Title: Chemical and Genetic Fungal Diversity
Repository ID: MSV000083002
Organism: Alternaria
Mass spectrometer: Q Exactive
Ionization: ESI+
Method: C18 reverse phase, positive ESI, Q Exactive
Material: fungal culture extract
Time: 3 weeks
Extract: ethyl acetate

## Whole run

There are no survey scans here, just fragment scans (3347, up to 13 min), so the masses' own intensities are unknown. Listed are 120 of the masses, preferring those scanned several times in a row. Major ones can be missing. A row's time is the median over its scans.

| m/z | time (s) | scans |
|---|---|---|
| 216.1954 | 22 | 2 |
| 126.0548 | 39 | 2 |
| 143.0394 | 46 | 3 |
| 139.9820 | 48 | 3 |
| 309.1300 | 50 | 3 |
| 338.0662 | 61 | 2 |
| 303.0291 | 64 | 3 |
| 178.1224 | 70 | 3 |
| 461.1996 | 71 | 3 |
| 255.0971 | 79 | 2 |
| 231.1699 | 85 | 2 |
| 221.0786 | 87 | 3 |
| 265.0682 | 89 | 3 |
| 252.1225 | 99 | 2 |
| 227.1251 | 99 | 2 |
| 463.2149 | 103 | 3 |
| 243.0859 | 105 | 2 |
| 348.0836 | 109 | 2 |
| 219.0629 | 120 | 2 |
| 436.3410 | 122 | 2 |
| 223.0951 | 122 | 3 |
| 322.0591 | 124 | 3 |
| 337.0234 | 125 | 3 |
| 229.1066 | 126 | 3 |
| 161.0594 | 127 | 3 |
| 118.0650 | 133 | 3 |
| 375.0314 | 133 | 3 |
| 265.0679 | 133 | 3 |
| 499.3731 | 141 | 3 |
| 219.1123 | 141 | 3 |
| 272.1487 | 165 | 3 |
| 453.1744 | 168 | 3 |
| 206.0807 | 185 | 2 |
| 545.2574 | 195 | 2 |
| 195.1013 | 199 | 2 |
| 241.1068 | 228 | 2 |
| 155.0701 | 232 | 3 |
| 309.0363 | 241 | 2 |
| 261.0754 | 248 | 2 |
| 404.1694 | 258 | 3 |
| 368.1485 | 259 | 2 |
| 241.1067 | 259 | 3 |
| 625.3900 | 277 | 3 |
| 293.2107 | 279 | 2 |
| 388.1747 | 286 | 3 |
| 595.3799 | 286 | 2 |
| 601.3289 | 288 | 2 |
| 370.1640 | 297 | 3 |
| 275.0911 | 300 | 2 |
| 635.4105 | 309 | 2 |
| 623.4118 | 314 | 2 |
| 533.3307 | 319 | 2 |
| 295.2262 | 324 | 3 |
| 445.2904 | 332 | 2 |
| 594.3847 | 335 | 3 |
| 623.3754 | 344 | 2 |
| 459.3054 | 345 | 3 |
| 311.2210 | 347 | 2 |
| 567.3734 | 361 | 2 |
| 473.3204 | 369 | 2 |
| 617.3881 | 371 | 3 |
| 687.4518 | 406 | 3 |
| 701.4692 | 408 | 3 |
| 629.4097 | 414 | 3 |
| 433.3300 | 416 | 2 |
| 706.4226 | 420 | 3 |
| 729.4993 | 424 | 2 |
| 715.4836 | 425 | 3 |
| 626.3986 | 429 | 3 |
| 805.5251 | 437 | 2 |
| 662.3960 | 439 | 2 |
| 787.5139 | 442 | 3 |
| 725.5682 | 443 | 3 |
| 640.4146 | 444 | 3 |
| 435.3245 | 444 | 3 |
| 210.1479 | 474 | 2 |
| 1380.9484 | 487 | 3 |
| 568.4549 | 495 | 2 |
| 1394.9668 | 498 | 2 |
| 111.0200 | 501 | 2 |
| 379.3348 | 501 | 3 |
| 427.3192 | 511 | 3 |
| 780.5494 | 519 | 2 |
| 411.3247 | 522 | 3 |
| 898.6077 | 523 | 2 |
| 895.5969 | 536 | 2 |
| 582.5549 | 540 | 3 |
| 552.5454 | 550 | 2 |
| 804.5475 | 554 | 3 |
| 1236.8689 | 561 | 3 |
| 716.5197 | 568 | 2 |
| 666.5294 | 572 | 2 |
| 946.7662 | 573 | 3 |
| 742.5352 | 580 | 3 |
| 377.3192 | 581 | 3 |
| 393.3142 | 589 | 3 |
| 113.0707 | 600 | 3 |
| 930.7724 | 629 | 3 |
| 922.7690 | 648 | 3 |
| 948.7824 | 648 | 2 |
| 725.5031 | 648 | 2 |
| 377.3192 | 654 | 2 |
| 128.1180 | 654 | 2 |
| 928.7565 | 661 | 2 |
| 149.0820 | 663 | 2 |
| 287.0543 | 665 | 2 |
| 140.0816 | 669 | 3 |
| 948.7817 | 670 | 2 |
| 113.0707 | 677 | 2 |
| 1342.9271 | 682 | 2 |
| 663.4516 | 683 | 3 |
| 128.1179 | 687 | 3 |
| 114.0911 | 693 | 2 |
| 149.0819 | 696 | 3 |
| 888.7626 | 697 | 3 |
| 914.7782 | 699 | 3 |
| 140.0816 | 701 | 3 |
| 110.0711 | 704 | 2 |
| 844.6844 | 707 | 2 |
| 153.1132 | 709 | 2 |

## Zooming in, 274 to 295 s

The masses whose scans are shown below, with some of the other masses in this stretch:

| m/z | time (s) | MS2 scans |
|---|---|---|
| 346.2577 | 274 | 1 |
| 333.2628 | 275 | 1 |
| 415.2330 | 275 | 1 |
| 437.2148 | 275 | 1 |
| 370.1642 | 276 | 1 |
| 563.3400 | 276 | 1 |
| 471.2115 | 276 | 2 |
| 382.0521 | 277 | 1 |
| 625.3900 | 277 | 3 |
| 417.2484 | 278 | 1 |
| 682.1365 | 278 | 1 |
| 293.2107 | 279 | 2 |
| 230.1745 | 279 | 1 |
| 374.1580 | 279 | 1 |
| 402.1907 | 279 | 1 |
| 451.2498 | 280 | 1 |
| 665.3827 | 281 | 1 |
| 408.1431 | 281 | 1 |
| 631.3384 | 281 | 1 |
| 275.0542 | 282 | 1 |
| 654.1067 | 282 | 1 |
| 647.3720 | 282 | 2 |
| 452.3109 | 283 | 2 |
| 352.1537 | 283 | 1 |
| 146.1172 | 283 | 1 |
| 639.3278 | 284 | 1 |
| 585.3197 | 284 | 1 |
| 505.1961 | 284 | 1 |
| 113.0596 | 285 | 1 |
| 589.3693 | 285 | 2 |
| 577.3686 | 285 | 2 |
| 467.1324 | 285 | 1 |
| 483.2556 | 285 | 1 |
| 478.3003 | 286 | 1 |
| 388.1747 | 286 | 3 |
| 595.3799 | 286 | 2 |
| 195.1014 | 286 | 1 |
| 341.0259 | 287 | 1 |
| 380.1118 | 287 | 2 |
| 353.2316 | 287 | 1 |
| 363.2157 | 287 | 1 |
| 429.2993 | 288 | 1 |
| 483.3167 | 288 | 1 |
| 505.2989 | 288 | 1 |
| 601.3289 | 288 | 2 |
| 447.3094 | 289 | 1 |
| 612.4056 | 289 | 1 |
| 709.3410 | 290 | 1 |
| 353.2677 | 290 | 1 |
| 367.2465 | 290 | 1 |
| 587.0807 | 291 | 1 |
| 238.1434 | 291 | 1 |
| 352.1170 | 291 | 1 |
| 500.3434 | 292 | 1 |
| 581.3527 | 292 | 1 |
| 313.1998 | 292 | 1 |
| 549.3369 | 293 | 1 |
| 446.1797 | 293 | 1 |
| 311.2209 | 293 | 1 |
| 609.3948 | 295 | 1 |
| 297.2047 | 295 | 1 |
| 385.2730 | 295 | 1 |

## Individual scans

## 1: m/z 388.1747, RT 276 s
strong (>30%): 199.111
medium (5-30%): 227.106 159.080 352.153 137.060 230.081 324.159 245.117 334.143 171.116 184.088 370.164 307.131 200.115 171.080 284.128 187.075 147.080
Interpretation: Likely formula C21H25NO6 ([M+H]+, ion C21H26NO6+).
Ranked candidates for C21H25NO6 [M+H]+: 19% CC=C(C=C(C)C=CC=CC=C(C)C(=O)C1C(=O)NC2(O)CCOC12)C(=O)O; 4% CC=C(C=C(C)C=CC=CC=C(C)C(=O)C12OC1C(C)(O)NC2=O)C(=O)OC (in silico); 77% none of these
Peak assignments: 137.060 C8H9O2+; 147.080 C10H11O+; 159.080 C11H11O+; 171.080 C12H11O+; 171.116 C13H15+; 184.088 C13H12O+•; 187.075 C12H11O2+; 199.111 C14H15O+; 227.106 C15H15O2+; 230.081 C13H12NO3+; 245.117 C15H17O3+; 284.128 C17H18NO3+; 307.131 C20H19O3+; 324.159 C20H22NO3+ loss of CH2O2 + H2O; 334.143 C21H20NO3+ loss of 3 H2O; 352.153 C21H22NO4+ loss of 2 H2O; 370.164 C21H24NO5+ loss of H2O

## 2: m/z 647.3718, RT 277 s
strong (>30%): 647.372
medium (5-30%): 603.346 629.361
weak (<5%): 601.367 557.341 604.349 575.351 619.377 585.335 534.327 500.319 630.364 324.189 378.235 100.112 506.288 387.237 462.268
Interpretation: Likely formula C30H52N6O8 ([M+Na]+, ion C30H52N6NaO8+). Likely class: Carboxylic acids and derivatives.
Peak assignments: 100.112 C6H14N+; 324.189 C14H27N3NaO4+; 557.341 C27H46N6NaO5+ loss of C3H6O3; 575.351 C27H48N6NaO6+ loss of C3H4O2; 585.335 C28H46N6NaO6+ loss of C2H6O2; 601.367 C29H50N6NaO6+ loss of CH2O2; 619.377 C29H52N6NaO7+ loss of CO; 629.361 C30H50N6NaO7+ loss of H2O; 647.372 C30H52N6NaO8+ (precursor)

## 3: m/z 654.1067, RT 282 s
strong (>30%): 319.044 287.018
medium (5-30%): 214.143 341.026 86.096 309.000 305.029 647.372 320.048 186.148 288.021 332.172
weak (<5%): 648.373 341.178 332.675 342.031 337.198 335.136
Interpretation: Best ion formula, uncertain: C30H24NO16+. Another ion of the same compound would help confirm this.
Peak assignments: 305.029 C14H9O8+; 319.044 C15H11O8+

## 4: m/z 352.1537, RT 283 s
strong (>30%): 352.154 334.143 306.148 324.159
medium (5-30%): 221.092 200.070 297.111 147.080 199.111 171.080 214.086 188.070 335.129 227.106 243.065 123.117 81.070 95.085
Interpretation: Elutes with scan 1, and the two masses fit one molecule, C21H25NO6, as [M+H]+ there and [M+H-2H2O]+ here. So this ion is probably C21H22NO4+.
Peak assignments: 81.070 C6H9+; 95.085 C7H11+; 123.117 C9H15+; 147.080 C10H11O+; 171.080 C12H11O+; 188.070 C11H10NO2+; 199.111 C14H15O+; 200.070 C12H10NO2+; 214.086 C13H12NO2+; 227.106 C15H15O2+; 243.065 C14H11O4+; 297.111 C18H17O4+ loss of C3H5N; 306.148 C20H20NO2+ loss of CH2O2; 324.159 C20H22NO3+ loss of CO; 334.143 C21H20NO3+ loss of H2O; 352.154 C21H22NO4+ (precursor)

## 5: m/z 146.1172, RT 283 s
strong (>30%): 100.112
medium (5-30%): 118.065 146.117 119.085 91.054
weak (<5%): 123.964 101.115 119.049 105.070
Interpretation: The ion is C7H16NO2+. Likely class: Carboxylic acids and derivatives. A better scan would help confirm this.
Peak assignments: 100.112 C6H14N+ loss of CH2O2; 146.117 C7H16NO2+ (precursor)

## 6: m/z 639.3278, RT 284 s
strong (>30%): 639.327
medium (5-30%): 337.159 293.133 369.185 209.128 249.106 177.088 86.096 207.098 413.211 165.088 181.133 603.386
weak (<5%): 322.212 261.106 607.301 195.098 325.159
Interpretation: Precursor loses CH4O to 607.301. By mass alone: 86.096 C5H12N+.

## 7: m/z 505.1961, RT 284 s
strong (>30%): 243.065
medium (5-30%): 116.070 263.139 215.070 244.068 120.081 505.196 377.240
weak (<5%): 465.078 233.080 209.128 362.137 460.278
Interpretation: Best ion formula, uncertain: C28H29N2O7+.
Peak assignments: 116.070 C5H10NO2+; 120.081 C8H10N+; 215.070 C13H11O3+; 243.065 C14H11O4+; 263.139 C14H19N2O3+; 505.196 C28H29N2O7+ (precursor)

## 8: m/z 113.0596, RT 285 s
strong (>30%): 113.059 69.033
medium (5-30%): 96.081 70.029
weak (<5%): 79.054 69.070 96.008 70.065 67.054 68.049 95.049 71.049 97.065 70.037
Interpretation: Tentatively (Hydroxyethyl)methacrylate, C=C(C)C(=O)OCCO (C6H10O3, [M+H-H2O]+).
Ranked candidates for C6H10O3 [M+H-H2O]+: 67% (Hydroxyethyl)methacrylate, C=C(C)C(=O)OCCO; 33% none of these
Peak assignments: 67.054 C5H7+ loss of CH2O2; 69.033 C4H5O+ loss of C2H4O; 69.070 C5H9+ loss of CO2; 113.059 C6H9O2+ (precursor)

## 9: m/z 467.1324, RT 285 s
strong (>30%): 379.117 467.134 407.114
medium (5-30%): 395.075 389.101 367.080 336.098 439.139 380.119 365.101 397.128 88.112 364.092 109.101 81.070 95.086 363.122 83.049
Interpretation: The ion is C25H23O9+.
Peak assignments: 81.070 C6H9+; 83.049 C5H7O+; 95.086 C7H11+; 109.101 C8H13+; 336.098 C20H16O5+•; 363.122 C22H19O5+; 364.092 C21H16O6+•; 365.101 C21H17O6+; 367.080 C20H15O7+; 379.117 C22H19O6+ loss of C3H4O3; 389.101 C23H17O6+ loss of C2H6O3; 395.075 C21H15O8+ loss of C4H8O; 397.128 C22H21O7+ loss of C3H2O2; 439.139 C24H23O8+ loss of CO; 467.134 C25H23O9+ (precursor)

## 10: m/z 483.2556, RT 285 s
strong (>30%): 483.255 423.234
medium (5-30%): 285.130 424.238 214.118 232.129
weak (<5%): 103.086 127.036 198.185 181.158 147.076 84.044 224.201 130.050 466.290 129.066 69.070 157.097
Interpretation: Likely formula C23H40O9 ([M+Na]+, ion C23H40NaO9+). Likely class: Prenol lipids.
Peak assignments: 127.036 C4H8NaO3+; 181.158 C12H21O+; 285.130 C12H22NaO6+; 423.234 C21H36NaO7+ loss of C2H4O2; 483.255 C23H40NaO9+ (precursor)

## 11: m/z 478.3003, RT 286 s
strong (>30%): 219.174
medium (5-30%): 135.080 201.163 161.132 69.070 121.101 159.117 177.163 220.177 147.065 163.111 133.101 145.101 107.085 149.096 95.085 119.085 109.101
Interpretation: Elutes with scan 10, and together they fit one molecule, C23H40O9, as [M+Na]+ there and [M+NH4]+ here. The ion is then C23H44NO9+.
Peak assignments: 69.070 C5H9+; 95.085 C7H11+; 107.085 C8H11+; 109.101 C8H13+; 119.085 C9H11+; 121.101 C9H13+; 133.101 C10H13+; 135.080 C9H11O+; 145.101 C11H13+; 147.065 C6H11O4+; 149.096 C10H13O+; 159.117 C12H15+; 161.132 C12H17+; 163.111 C11H15O+; 177.163 C13H21+; 201.163 C15H21+; 219.174 C15H23O+

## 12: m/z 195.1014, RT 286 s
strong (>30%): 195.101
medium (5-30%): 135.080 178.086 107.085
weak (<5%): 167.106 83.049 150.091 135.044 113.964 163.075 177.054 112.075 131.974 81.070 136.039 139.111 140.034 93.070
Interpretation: The ion is C11H15O3+.
Peak assignments: 81.070 C6H9+; 83.049 C5H7O+; 93.070 C7H9+; 107.085 C8H11+ loss of C3H4O3; 135.044 C8H7O2+ loss of C3H8O; 135.080 C9H11O+ loss of C2H4O2; 139.111 C9H15O+ loss of C2O2; 163.075 C10H11O2+ loss of CH4O; 167.106 C10H15O2+ loss of CO; 195.101 C11H15O3+ (precursor)

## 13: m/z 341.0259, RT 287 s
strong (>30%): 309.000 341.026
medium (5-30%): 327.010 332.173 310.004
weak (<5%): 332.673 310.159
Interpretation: Likely formula C15H10O8 ([M+Na]+, ion C15H10NaO8+).
Ranked candidates for C15H10O8 [M+Na]+: 24% Lateropyrone, COC(=O)c1oc(=O)c2c(O)c3c(=O)cc(C)oc3cc2c1O; 15% 4-O-Carbomethoxylamellicolic anhydride, COC(=O)c1c(O)c2c3c(c(O)cc(O)c3c1C)C(=O)OC2=O; 61% none of these
Peak assignments: 327.010 C14H8NaO8+ loss of CH2; 341.026 C15H10NaO8+ (precursor)

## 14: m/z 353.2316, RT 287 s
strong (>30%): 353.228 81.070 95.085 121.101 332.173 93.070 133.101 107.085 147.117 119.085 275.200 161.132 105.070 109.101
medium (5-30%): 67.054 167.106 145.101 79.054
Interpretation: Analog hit: FA 18:2;O3 | [M+H-H2O]+ | delta +42.0106 | +C2H2O. That gives C20H33O5+. Treat the relationship as a lead only.
Peak assignments: 67.054 C5H7+; 79.054 C6H7+; 81.070 C6H9+; 93.070 C7H9+; 95.085 C7H11+; 105.070 C8H9+; 107.085 C8H11+; 109.101 C8H13+; 119.085 C9H11+; 121.101 C9H13+; 133.101 C10H13+; 145.101 C11H13+; 147.117 C11H15+; 161.132 C12H17+; 167.106 C10H15O2+; 275.200 C18H27O2+ loss of C2H6O3; 353.228 C20H33O5+ (precursor)

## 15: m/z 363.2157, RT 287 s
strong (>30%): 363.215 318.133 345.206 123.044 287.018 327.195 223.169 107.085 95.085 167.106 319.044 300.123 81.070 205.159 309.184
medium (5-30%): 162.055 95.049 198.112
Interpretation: The ion is C21H31O5+.
Peak assignments: 81.070 C6H9+; 95.049 C6H7O+; 95.085 C7H11+; 107.085 C8H11+; 123.044 C7H7O2+; 167.106 C10H15O2+; 205.159 C14H21O+; 223.169 C14H23O2+; 309.184 C21H25O2+ loss of 3 H2O; 327.195 C21H27O3+ loss of 2 H2O; 345.206 C21H29O4+ loss of H2O; 363.215 C21H31O5+ (precursor)

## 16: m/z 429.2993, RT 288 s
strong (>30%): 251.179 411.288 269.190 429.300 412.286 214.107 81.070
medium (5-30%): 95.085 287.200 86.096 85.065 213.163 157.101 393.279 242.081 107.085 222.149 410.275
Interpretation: Level 4: C27H41O4+.
Peak assignments: 81.070 C6H9+; 85.065 C5H9O+; 95.085 C7H11+; 107.085 C8H11+; 157.101 C12H13+; 213.163 C16H21+; 251.179 C19H23+; 269.190 C19H25O+; 287.200 C19H27O2+; 393.279 C27H37O2+ loss of 2 H2O; 411.288 C27H39O3+ loss of H2O; 429.300 C27H41O4+ (precursor)

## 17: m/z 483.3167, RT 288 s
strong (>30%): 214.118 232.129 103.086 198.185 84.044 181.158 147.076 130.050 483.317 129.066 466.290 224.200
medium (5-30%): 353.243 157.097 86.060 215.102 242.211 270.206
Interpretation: Likely formula C24H42N4O6 ([M+H]+, ion C24H43N4O6+). Likely class: Peptidomimetics.
Peak assignments: 84.044 C4H6NO+; 86.060 C4H8NO+; 103.086 C4H11N2O+; 129.066 C5H9N2O2+; 130.050 C5H8NO3+; 147.076 C5H11N2O3+; 157.097 C7H13N2O2+; 181.158 C12H21O+; 198.185 C12H24NO+; 214.118 C9H16N3O3+; 215.102 C9H15N2O4+; 224.200 C14H26NO+; 232.129 C9H18N3O4+; 242.211 C14H28NO2+; 270.206 C15H28NO3+; 353.243 C19H33N2O4+; 466.290 C24H40N3O6+ loss of NH3; 483.317 C24H43N4O6+ (precursor)

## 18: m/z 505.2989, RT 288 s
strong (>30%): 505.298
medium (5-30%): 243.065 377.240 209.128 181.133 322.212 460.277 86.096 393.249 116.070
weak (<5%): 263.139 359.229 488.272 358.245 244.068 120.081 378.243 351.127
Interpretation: Appears at about the same time as scan 17, and the two masses fit one molecule, C24H42N4O6, as [M+H]+ there and [M+Na]+ here. The ion is then C24H42N4NaO6+.
Peak assignments: 86.096 C5H12N+; 116.070 C5H10NO2+; 120.081 C8H10N+; 181.133 C10H17N2O+; 209.128 C11H17N2O2+; 243.065 C14H11O4+; 263.139 C14H19N2O3+; 322.212 C17H28N3O3+; 351.127 C13H20N4NaO6+; 358.245 C19H33N3NaO2+; 393.249 C20H33N4O4+; 460.277 C23H39N3NaO5+ loss of CH3NO; 488.272 C24H39N3NaO6+ loss of NH3; 505.298 C24H42N4NaO6+ (precursor)

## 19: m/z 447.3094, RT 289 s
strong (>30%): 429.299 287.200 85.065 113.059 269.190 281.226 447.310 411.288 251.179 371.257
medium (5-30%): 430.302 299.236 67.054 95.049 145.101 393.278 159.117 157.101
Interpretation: The ion is C27H43O5+. Likely class: Steroids and steroid derivatives.
Peak assignments: 67.054 C5H7+; 85.065 C5H9O+; 95.049 C6H7O+; 113.059 C6H9O2+; 145.101 C11H13+; 157.101 C12H13+; 159.117 C12H15+; 269.190 C19H25O+; 281.226 C21H29+; 287.200 C19H27O2+; 299.236 C21H31O+; 371.257 C24H35O3+ loss of C3H8O2; 393.278 C27H37O2+ loss of 3 H2O; 411.288 C27H39O3+ loss of 2 H2O; 429.299 C27H41O4+ loss of H2O; 447.310 C27H43O5+ (precursor)

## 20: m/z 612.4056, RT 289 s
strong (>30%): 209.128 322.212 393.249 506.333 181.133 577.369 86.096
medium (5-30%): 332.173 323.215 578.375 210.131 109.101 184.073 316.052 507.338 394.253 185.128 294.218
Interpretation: Best ion formula, uncertain: C29H54N7O7+. Another ion of the same compound would help confirm this.
Peak assignments: 86.096 C5H12N+; 109.101 C8H13+; 181.133 C10H17N2O+; 185.128 C9H17N2O2+; 209.128 C11H17N2O2+; 294.218 C16H28N3O2+; 322.212 C17H28N3O3+; 393.249 C20H33N4O4+; 506.333 C26H44N5O5+; 577.369 C29H49N6O6+ loss of H2O + NH3

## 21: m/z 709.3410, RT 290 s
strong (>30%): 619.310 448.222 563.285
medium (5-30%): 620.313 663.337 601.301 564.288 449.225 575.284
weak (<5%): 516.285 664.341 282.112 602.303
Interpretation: Precursor loses CH2O2 to 663.337, C6H10O4 to 563.285.

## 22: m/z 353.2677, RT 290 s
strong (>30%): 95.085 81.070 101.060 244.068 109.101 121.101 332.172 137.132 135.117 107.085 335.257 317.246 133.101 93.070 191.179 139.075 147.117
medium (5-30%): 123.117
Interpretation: Tentatively the lipid FA 20:3;O2 methyl ester (C21H36O4, [M+H]+).
Peak assignments: 81.070 C6H9+; 93.070 C7H9+; 95.085 C7H11+; 101.060 C5H9O2+; 107.085 C8H11+; 109.101 C8H13+; 121.101 C9H13+; 123.117 C9H15+; 133.101 C10H13+; 135.117 C10H15+; 137.132 C10H17+; 139.075 C8H11O2+; 147.117 C11H15+; 191.179 C14H23+; 317.246 C21H33O2+ loss of 2 H2O; 335.257 C21H35O3+ loss of H2O

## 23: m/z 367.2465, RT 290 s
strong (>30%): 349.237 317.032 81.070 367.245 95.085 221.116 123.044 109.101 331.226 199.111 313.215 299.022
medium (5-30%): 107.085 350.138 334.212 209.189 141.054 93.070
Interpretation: Likely formula C21H34O5 ([M+H]+, ion C21H35O5+).
Peak assignments: 81.070 C6H9+; 93.070 C7H9+; 95.085 C7H11+; 107.085 C8H11+; 109.101 C8H13+; 123.044 C7H7O2+; 141.054 C7H9O3+; 199.111 C14H15O+; 209.189 C14H25O+; 221.116 C13H17O3+; 313.215 C21H29O2+ loss of 3 H2O; 331.226 C21H31O3+ loss of 2 H2O; 334.212 C20H30O4+•; 349.237 C21H33O4+ loss of H2O; 367.245 C21H35O5+ (precursor)

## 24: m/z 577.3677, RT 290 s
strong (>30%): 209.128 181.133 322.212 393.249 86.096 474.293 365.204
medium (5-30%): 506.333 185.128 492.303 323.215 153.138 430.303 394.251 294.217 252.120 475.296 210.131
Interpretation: Best ion formula, uncertain: C29H49N6O6+. Another ion of the same compound would help confirm this.
Peak assignments: 86.096 C5H12N+; 153.138 C9H17N2+; 181.133 C10H17N2O+; 185.128 C9H17N2O2+; 209.128 C11H17N2O2+; 294.217 C16H28N3O2+; 322.212 C17H28N3O3+; 365.204 C17H27N5O4+•; 393.249 C20H33N4O4+; 474.293 C24H38N6O4+•; 506.333 C26H44N5O5+ loss of C3H5NO

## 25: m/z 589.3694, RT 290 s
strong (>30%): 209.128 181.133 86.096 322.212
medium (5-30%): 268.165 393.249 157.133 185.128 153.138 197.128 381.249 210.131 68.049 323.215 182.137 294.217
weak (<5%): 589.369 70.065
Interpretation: Best ion formula, uncertain: C30H49N6O6+.
Peak assignments: 68.049 C4H6N+; 86.096 C5H12N+; 153.138 C9H17N2+; 157.133 C8H17N2O+; 181.133 C10H17N2O+; 185.128 C9H17N2O2+; 197.128 C10H17N2O2+; 209.128 C11H17N2O2+; 268.165 C13H22N3O3+; 294.217 C16H28N3O2+; 322.212 C17H28N3O3+; 381.249 C19H33N4O4+; 393.249 C20H33N4O4+; 589.369 C30H49N6O6+ (precursor)

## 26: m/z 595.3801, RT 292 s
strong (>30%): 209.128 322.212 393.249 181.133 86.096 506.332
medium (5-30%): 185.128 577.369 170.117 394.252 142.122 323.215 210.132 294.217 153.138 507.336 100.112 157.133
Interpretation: Likely formula C29H50N6O7 ([M+H]+, ion C29H51N6O7+).
Peak assignments: 86.096 C5H12N+; 100.112 C6H14N+; 142.122 C8H16NO+; 153.138 C9H17N2+; 157.133 C8H17N2O+; 170.117 C9H16NO2+; 181.133 C10H17N2O+; 185.128 C9H17N2O2+; 209.128 C11H17N2O2+; 294.217 C16H28N3O2+; 322.212 C17H28N3O3+; 393.249 C20H33N4O4+; 506.332 C26H44N5O5+ loss of C3H7NO2; 577.369 C29H49N6O6+ loss of H2O

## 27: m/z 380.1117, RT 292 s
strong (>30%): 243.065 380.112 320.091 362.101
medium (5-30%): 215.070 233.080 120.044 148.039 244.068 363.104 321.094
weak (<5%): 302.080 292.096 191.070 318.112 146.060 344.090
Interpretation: Likely formula C21H17NO6 ([M+H]+, ion C21H18NO6+).
Peak assignments: 120.044 C7H6NO+; 148.039 C8H6NO2+; 215.070 C13H11O3+; 233.080 C13H13O4+; 243.065 C14H11O4+; 302.080 C19H12NO3+ loss of C2H6O3; 320.091 C19H14NO4+ loss of C2H4O2; 362.101 C21H16NO5+ loss of H2O; 380.112 C21H18NO6+ (precursor)

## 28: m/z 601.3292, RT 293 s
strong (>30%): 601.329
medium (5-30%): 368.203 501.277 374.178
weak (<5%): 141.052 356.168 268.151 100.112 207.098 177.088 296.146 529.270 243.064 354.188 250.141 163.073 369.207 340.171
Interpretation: By mass alone: 100.112 C6H14N+.

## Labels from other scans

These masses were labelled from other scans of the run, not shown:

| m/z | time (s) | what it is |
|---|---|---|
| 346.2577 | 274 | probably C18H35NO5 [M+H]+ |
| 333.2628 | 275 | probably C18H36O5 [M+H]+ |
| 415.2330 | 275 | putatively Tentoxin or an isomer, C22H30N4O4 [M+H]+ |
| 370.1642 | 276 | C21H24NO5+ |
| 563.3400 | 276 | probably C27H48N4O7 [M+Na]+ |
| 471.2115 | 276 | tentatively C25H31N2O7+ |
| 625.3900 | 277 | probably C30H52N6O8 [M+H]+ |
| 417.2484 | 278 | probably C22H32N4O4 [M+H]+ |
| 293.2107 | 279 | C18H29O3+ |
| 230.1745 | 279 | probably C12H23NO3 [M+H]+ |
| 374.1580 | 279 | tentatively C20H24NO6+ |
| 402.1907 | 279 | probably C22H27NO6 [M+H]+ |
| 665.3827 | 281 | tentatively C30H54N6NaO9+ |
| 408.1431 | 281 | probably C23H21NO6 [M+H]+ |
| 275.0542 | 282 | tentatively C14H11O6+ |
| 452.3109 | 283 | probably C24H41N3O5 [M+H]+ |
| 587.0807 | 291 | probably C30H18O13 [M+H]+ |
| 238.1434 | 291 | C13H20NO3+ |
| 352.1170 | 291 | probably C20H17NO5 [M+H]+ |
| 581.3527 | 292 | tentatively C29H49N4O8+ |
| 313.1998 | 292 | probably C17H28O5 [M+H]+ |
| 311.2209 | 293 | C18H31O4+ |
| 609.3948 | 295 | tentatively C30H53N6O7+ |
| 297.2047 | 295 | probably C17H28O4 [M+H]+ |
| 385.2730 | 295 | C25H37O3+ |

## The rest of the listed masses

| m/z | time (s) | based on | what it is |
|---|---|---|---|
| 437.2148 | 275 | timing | probably [M+Na]+ of the molecule that gives 415.2330 (putatively Tentoxin or an isomer) |
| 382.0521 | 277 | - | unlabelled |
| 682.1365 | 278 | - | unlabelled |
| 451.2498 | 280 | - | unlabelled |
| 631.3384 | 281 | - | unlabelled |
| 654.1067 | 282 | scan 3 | tentatively C30H24NO16+ |
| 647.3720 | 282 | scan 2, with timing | probably [M+Na]+ of the molecule that gives 625.3900 (C30H52N6O8) |
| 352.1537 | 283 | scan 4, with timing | probably [M+H-2H2O]+ of the molecule that gives 388.1747 (C21H25NO6) |
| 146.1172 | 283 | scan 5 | probably C7H16NO2+ |
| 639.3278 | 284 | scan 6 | unlabelled |
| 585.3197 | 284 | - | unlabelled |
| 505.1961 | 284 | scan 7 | tentatively C28H29N2O7+ |
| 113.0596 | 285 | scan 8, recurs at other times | tentatively (Hydroxyethyl)methacrylate, C6H10O3 [M+H-H2O]+, usually a lab contaminant (perhaps background, or a peak's tail) |
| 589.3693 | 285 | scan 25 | tentatively C30H49N6O6+ |
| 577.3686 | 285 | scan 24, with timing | probably [M+H-H2O]+ of the molecule that gives 595.3799 (C29H50N6O7) |
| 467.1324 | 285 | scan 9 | C25H23O9+ |
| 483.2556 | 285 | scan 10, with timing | probably [M+Na]+ of the molecule that gives 478.3003 (C23H40O9) |
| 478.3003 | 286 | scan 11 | probably C23H40O9 [M+NH4]+ |
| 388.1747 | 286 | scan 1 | probably C21H25NO6 [M+H]+ |
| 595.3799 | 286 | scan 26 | probably C29H50N6O7 [M+H]+ |
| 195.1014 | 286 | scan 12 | C11H15O3+ |
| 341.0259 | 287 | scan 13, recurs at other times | probably C15H10O8 [M+Na]+ (perhaps background, or a peak's tail) |
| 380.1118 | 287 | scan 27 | probably C21H17NO6 [M+H]+ |
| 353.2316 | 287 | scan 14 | C20H33O5+ |
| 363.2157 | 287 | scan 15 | C21H31O5+ |
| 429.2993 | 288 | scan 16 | C27H41O4+ |
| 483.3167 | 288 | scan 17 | probably C24H42N4O6 [M+H]+ |
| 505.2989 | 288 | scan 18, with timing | probably [M+Na]+ of the molecule that gives 483.3167 (C24H42N4O6) |
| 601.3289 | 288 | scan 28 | unlabelled |
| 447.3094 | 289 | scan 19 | C27H43O5+ |
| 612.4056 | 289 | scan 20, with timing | probably [M+NH4]+ of the molecule that gives 595.3799 (C29H50N6O7) |
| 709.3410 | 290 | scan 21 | unlabelled |
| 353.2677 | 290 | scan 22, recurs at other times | tentatively FA 20:3;O2 methyl ester, C21H36O4 [M+H]+ (perhaps background, or a peak's tail) |
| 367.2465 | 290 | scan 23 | probably C21H34O5 [M+H]+ |
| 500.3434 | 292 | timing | probably [M+NH4]+ of the molecule that gives 483.3167 (C24H42N4O6) |
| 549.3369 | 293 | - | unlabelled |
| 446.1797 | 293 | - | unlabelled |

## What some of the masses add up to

- At 275 s, 2 masses probably come from one molecule, putatively Tentoxin or an isomer (C22H30N4O4): 415.2330 [M+H]+ and 437.2148 [M+Na]+.
- At 277 s, 2 masses probably come from one molecule, C30H52N6O8: 625.3900 [M+H]+ and 647.3720 [M+Na]+.
- At 286 s, 2 masses probably come from one molecule, C23H40O9: 478.3003 [M+NH4]+ and 483.2556 [M+Na]+.
- At 286 s, 2 masses probably come from one molecule, C21H25NO6: 388.1747 [M+H]+ and 352.1537 [M+H-2H2O]+.
- At 286 s, 3 masses probably come from one molecule, C29H50N6O7: 595.3799 [M+H]+, 612.4056 [M+NH4]+ and 577.3686 [M+H-H2O]+.
- At 288 s, 3 masses probably come from one molecule, C24H42N4O6: 483.3167 [M+H]+, 505.2989 [M+Na]+ and 500.3434 [M+NH4]+.